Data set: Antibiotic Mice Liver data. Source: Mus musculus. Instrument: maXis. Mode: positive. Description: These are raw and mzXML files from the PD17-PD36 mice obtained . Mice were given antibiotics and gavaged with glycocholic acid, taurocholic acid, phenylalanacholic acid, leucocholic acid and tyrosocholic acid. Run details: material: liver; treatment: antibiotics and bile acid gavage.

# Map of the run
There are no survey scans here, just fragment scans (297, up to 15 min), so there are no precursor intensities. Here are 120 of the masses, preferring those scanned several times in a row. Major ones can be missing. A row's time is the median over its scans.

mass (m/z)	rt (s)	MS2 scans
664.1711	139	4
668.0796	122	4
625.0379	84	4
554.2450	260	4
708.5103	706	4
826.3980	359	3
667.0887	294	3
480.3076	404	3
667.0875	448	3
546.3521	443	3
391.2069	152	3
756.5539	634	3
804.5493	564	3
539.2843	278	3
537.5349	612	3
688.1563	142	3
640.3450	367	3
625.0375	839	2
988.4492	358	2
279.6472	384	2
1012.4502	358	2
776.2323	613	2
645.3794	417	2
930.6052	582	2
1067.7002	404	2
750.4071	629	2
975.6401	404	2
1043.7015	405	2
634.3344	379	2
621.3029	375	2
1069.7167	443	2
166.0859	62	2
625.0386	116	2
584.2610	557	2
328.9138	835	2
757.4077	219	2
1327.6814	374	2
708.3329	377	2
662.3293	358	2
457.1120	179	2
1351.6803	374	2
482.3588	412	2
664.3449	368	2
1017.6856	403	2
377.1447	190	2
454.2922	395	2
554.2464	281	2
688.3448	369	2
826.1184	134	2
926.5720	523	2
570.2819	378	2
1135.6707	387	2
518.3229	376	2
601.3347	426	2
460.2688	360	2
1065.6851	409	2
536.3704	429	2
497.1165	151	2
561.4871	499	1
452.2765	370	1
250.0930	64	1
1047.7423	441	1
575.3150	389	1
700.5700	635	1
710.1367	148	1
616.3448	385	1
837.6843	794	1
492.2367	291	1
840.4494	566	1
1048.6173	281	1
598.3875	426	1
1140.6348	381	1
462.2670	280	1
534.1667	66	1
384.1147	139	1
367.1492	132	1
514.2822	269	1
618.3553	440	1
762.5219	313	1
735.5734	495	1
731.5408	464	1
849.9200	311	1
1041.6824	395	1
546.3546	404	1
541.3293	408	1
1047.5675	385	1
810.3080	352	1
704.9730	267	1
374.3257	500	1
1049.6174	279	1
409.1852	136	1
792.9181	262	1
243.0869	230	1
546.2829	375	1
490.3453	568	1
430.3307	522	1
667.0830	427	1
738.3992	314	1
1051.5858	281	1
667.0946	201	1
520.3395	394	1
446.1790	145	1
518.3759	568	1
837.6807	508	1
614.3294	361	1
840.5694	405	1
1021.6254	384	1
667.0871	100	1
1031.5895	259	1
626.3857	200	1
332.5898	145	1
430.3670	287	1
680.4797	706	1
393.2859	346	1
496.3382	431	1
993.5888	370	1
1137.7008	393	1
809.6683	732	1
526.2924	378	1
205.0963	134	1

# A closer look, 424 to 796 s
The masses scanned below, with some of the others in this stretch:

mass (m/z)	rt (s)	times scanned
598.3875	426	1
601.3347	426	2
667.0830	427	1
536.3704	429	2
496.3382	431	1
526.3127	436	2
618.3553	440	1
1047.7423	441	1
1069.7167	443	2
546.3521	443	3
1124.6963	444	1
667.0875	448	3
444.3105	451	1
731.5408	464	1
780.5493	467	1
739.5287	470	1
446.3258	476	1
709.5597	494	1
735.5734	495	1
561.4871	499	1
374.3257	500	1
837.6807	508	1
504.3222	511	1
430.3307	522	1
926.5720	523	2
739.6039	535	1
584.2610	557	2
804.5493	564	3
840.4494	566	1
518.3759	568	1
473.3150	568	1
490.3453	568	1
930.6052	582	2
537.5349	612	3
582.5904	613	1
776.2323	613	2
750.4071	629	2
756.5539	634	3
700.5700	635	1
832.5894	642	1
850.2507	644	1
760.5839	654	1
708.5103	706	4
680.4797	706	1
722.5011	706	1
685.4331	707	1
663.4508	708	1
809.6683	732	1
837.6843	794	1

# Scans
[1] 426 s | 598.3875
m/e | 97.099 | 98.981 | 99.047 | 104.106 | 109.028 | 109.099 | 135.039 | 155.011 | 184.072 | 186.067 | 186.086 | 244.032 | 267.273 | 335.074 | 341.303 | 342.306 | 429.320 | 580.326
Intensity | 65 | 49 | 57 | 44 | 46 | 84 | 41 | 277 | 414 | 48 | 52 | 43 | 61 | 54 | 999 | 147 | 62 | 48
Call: [M+H]+ of LPC 24:5, C32H56NO7P (rule-based lipid annotation). The chain is known only by its carbons and double bonds.
Peaks:
  104.106 C5H14NO+
  109.028 C6H5O2+
  155.011 C3H8O5P+
  184.072 C5H15NO4P+
  341.303 C21H41O3+

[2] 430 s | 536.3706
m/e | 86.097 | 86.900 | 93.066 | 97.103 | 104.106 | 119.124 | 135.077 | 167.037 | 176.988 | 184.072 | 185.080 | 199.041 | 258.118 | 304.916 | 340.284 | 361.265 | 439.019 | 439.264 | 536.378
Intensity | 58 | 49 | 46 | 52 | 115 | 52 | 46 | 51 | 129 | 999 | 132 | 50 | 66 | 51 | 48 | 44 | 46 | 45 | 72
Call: LPC 19:1, C27H54NO7P, [M+H]+; lysophosphatidylcholine by its class-specific fragments.
Peaks:
  86.097 C5H12N+
  104.106 C5H14NO+
  185.080 C9H13O4+
  340.284 C20H38NO3+ loss of C7H17O4P

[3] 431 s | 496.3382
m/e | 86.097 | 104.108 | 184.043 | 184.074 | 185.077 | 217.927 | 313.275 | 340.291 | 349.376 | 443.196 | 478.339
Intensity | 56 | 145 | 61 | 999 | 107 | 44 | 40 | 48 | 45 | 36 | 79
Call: Level 3: LPC 16:0 | C24H50NO7P | [M+H]+.

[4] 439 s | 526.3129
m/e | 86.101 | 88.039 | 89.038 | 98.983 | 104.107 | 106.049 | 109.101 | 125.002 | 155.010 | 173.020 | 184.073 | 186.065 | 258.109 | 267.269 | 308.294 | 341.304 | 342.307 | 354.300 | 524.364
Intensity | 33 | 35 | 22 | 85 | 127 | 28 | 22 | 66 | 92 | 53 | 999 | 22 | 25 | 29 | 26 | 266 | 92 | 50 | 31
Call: Tentatively the lipid LPS 18:0 (C24H48NO9P, [M+H]+).
Peaks:
  98.983 H4O4P+
  104.107 C5H14NO+
  155.010 C3H8O5P+
  173.020 C3H10O6P+
  184.073 C5H15NO4P+
  341.304 C21H41O3+ loss of C3H8NO6P
  354.300 C21H40NO3+ loss of C3H9O6P

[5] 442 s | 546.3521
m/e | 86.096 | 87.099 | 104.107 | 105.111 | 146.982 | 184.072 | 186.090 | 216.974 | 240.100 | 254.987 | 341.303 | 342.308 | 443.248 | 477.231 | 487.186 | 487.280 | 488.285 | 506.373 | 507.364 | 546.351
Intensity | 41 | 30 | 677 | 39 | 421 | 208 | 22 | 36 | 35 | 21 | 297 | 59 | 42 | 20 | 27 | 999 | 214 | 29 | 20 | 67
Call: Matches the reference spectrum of LPC 18:0: C26H54NO7P, ion [M+Na]+.
Peaks:
  104.107 C5H14NO+
  146.982 C2H5NaO4P+
  341.303 C21H41O3+
  487.280 C23H45NaO7P+ loss of C3H9N
  546.351 precursor

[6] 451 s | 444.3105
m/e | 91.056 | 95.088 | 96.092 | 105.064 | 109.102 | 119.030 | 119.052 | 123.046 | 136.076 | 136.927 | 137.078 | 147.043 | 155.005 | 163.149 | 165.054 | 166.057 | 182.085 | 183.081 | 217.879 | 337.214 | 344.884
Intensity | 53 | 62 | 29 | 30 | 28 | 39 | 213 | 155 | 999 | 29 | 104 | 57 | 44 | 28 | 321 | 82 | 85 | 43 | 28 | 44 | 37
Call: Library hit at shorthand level: FA 18:2 amide of tyrosine | C27H41NO4 | [M+H]+.
Peaks:
  136.076 C8H10NO+
  147.043 C9H7O2+
  165.054 C9H9O3+
  183.081 C13H11O+

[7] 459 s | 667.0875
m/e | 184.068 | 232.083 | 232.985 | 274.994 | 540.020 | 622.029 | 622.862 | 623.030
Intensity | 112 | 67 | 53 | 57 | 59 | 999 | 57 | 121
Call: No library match. No confident formula. Neutral losses: C2H7N to 622.029.

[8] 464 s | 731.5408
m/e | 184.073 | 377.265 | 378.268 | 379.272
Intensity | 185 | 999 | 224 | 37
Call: The ion is C42H76NaO8+.
Peaks:
  377.265 C21H38NaO4+

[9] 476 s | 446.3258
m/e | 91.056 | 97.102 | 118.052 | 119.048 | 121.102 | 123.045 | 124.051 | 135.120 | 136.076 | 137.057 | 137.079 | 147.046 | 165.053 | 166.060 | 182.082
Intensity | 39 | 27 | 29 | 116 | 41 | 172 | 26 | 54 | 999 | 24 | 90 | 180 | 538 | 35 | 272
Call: Tentative composition C27H44NO4+. The call may need more than this one scan.

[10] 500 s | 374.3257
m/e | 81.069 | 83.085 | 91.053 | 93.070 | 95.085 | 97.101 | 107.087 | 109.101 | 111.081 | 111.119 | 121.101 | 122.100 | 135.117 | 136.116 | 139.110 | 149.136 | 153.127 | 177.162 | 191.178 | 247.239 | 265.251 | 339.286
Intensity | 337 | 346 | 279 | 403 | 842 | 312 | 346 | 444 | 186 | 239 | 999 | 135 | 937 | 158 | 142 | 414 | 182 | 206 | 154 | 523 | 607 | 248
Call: [M+NH4]+ of MG 18:1, C21H40O4; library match, given at the level the spectrum supports.
Peaks:
  81.069 C6H9+
  83.085 C6H11+
  91.053 C7H7+
  93.070 C7H9+
  95.085 C7H11+
  97.101 C7H13+
  109.101 C8H13+
  121.101 C9H13+
  135.117 C10H15+
  153.127 C10H17O+
  191.178 C14H23+
  265.251 C18H33O+

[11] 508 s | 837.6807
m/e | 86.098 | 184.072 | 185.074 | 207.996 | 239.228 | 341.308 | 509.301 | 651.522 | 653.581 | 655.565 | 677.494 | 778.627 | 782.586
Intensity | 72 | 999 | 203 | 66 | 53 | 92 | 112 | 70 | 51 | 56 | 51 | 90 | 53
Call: Tentatively the lipid SM 44:4;O2 (C49H93N2O6P, [M+H]+).
Peaks:
  184.072 C5H15NO4P+
  651.522 C38H72N2O4P+ loss of C11H22O2

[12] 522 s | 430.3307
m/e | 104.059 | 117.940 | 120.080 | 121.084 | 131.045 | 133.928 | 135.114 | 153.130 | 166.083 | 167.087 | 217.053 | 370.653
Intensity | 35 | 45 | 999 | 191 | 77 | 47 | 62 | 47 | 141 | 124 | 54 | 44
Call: The ion is C27H44NO3+. This scan alone may not settle the call.
Peaks:
  120.080 C8H10N+

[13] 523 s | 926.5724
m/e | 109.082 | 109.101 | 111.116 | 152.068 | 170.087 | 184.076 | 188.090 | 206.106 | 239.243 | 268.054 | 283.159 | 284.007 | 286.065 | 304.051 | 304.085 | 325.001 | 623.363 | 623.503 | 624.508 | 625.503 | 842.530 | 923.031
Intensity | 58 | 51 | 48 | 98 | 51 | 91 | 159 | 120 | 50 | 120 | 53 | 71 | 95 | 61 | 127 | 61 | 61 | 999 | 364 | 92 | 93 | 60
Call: Tentative composition C49H85NO13P+.
Peaks:
  109.101 C8H13+
  111.116 C8H15+
  184.076 C12H10NO+
  304.085 C16H17O4P+•
  623.503 C41H67O4+
  625.503 C37H69O7+
  842.530 C48H77NO9P+
Chance of each structure for C49H84NO13P [M+H]+:
  CCC=CCC=CCC=CCC=CCC=CCC=CCCC(=O)OC(COC(=O)CCCCCCCCCCCCCCC)COP(=O)(O)OCCNCC1(O)OCC(O)C(O)C1O, p=31%
  not listed, p=69%

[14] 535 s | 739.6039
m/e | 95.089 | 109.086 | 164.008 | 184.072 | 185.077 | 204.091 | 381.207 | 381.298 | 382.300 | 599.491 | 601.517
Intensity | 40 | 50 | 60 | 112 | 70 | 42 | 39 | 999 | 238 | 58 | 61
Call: The ion is C42H84NaO8+.
Peaks:
  185.077 C7H14NaO4+
  601.517 C39H69O4+

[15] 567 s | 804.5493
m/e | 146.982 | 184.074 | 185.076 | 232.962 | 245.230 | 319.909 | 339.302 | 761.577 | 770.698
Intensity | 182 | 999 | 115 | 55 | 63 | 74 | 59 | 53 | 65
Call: Tentative composition C46H79NO8P+. This scan alone may not settle the call.

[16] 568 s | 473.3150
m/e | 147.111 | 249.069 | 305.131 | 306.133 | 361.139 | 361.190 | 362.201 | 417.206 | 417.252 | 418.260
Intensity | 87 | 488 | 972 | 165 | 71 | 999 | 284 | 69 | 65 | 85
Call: C29H46O3P+; most likely C29H45O3P as [M+H]+. No structure assigned. Likely class: Benzene and substituted derivatives.
Peaks:
  305.131 C17H22O3P+ loss of C12H24
  361.190 C21H30O3P+ loss of C8H16
  362.201 C21H31O3P+•
Chance of each structure for C29H45O3P [M+H]+:
  CC(C)(C)c1ccc(OP(C)(=O)Oc2ccc(C(C)(C)C)cc2C(C)(C)C)c(C(C)(C)C)c1, p=25%
  bis(2,4-ditert-butylphenyl) methyl phosphite, COP(Oc1ccc(C(C)(C)C)cc1C(C)(C)C)Oc1ccc(C(C)(C)C)cc1C(C)(C)C, p=14%
  Cc1cc(C(C)(C)C)c(OP(O)Oc2ccc(C(C)(C)C)cc2C(C)(C)C)c(C(C)(C)C)c1, p=11%
  not listed, p=50%

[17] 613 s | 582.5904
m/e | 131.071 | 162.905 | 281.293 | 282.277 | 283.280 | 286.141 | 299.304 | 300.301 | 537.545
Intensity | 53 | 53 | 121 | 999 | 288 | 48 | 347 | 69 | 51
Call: Tentative composition C36H76N3O2+.

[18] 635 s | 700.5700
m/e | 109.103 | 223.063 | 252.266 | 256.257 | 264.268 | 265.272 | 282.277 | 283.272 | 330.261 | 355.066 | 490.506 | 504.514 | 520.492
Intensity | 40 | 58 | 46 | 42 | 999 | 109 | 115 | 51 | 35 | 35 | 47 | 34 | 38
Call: hexosylceramide; HexCer 18:1;O2/16:0; C40H77NO8; [M+H]+.
Peaks:
  264.268 C18H34N+

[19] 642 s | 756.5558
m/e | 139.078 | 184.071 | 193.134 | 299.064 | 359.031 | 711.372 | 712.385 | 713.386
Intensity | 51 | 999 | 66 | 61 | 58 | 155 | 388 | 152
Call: Level 3: PC 34:3 | C42H78NO8P | [M+H]+. Sum composition; the individual chains are not resolved.

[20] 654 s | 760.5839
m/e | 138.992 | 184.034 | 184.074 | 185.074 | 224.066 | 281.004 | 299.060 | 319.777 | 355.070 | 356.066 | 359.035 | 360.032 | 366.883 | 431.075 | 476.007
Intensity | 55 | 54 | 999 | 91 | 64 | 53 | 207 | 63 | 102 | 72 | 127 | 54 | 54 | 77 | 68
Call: Fragments are those of a phosphatidylcholine. Mass fits PC 34:1, C42H82NO8P, as [M+H]+.

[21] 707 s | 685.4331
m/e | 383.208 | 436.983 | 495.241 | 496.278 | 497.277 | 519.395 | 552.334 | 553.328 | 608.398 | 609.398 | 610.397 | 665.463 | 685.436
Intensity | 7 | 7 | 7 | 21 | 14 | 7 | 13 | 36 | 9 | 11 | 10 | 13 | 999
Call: Tentative composition C42H63NaO4P+. This ion alone may not settle the call.

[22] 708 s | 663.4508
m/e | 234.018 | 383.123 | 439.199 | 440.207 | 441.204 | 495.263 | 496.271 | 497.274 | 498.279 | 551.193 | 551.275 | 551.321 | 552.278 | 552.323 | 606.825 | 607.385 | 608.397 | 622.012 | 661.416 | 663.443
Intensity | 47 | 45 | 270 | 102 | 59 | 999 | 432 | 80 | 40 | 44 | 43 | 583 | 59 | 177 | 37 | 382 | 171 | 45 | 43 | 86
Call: Neutral formula C42H63O4P ([M+H]+); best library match Tris(2,4-di-tert-butylphenyl)phosphate, SMILES CC(C)(C)c1ccc(OP(=O)(Oc2ccc(C(C)(C)C)cc2C(C)(C)C)Oc2ccc(C(C)(C)C)cc2C(C)(C)C)c(C(C)(C)C)c1.
Peaks:
  495.263 C30H40O4P+ loss of C12H24
  496.271 C30H41O4P+•
  608.397 C38H57O4P+•

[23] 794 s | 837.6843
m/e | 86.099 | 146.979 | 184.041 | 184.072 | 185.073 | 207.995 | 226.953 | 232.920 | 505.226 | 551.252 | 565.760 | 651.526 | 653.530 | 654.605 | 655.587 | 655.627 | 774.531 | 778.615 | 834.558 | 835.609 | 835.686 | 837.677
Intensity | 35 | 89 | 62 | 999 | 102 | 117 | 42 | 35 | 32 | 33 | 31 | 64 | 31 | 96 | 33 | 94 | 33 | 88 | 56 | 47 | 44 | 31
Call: C49H94N2O6P+; most likely C49H93N2O6P as [M+H]+. No structure assigned.
Peaks:
  184.072 C5H15NO4P+
  837.677 precursor

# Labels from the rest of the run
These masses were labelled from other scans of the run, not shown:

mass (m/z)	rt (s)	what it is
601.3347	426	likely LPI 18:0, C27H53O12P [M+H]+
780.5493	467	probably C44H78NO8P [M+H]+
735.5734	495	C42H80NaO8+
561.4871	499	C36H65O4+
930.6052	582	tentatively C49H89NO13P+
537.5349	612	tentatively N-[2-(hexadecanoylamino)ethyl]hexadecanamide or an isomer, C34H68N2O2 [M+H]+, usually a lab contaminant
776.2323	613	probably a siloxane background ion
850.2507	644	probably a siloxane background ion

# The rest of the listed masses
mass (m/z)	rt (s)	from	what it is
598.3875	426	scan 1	LPC 24:5, C32H56NO7P [M+H]+
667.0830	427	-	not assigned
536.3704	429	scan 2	LPC 19:1, C27H54NO7P [M+H]+
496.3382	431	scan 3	LPC 16:0, C24H50NO7P [M+H]+
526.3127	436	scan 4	tentatively LPS 18:0, C24H48NO9P [M+H]+
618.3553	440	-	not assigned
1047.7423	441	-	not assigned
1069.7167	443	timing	probably [2M+Na]+ of the molecule that gives 546.3521 (putatively LPC 18:0)
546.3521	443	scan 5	putatively LPC 18:0, C26H54NO7P [M+Na]+
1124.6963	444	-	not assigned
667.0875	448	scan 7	not assigned
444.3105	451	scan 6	putatively FA 18:2 amide of tyrosine, C27H41NO4 [M+H]+
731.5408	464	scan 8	C42H76NaO8+
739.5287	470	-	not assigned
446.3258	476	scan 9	tentatively C27H44NO4+
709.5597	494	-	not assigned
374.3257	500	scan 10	putatively MG 18:1, C21H40O4 [M+NH4]+
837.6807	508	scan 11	tentatively SM 44:4;O2, C49H93N2O6P [M+H]+
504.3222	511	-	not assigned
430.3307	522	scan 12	probably C27H44NO3+
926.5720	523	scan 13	tentatively C49H85NO13P+
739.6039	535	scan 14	C42H84NaO8+
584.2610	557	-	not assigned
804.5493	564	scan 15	tentatively C46H79NO8P+
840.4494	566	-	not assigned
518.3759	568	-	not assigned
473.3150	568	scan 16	probably C29H45O3P [M+H]+
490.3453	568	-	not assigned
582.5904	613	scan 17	tentatively C36H76N3O2+
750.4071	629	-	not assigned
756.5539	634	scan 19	PC 34:3, C42H78NO8P [M+H]+
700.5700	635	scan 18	HexCer 18:1;O2/16:0, C40H77NO8 [M+H]+
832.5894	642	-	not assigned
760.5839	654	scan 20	PC 34:1, C42H82NO8P [M+H]+
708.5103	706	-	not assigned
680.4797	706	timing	probably [M+NH4]+ of the molecule that gives 663.4508 (putatively Tris(2,4-di-tert-butylphenyl)phosphate), usually a lab contaminant
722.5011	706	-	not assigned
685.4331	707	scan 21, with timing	probably [M+Na]+ of the molecule that gives 663.4508 (putatively Tris(2,4-di-tert-butylphenyl)phosphate), usually a lab contaminant
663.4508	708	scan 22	putatively Tris(2,4-di-tert-butylphenyl)phosphate, C42H63O4P [M+H]+, usually a lab contaminant
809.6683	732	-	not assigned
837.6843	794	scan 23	probably C49H93N2O6P [M+H]+

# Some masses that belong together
- At 443 s, 2 masses probably come from one molecule, putatively LPC 18:0 (C26H54NO7P): 546.3521 [M+Na]+ and 1069.7167 [2M+Na]+.
- At 708 s, 3 masses probably come from one molecule, putatively Tris(2,4-di-tert-butylphenyl)phosphate (C42H63O4P), usually a lab contaminant: 663.4508 [M+H]+, 685.4331 [M+Na]+ and 680.4797 [M+NH4]+.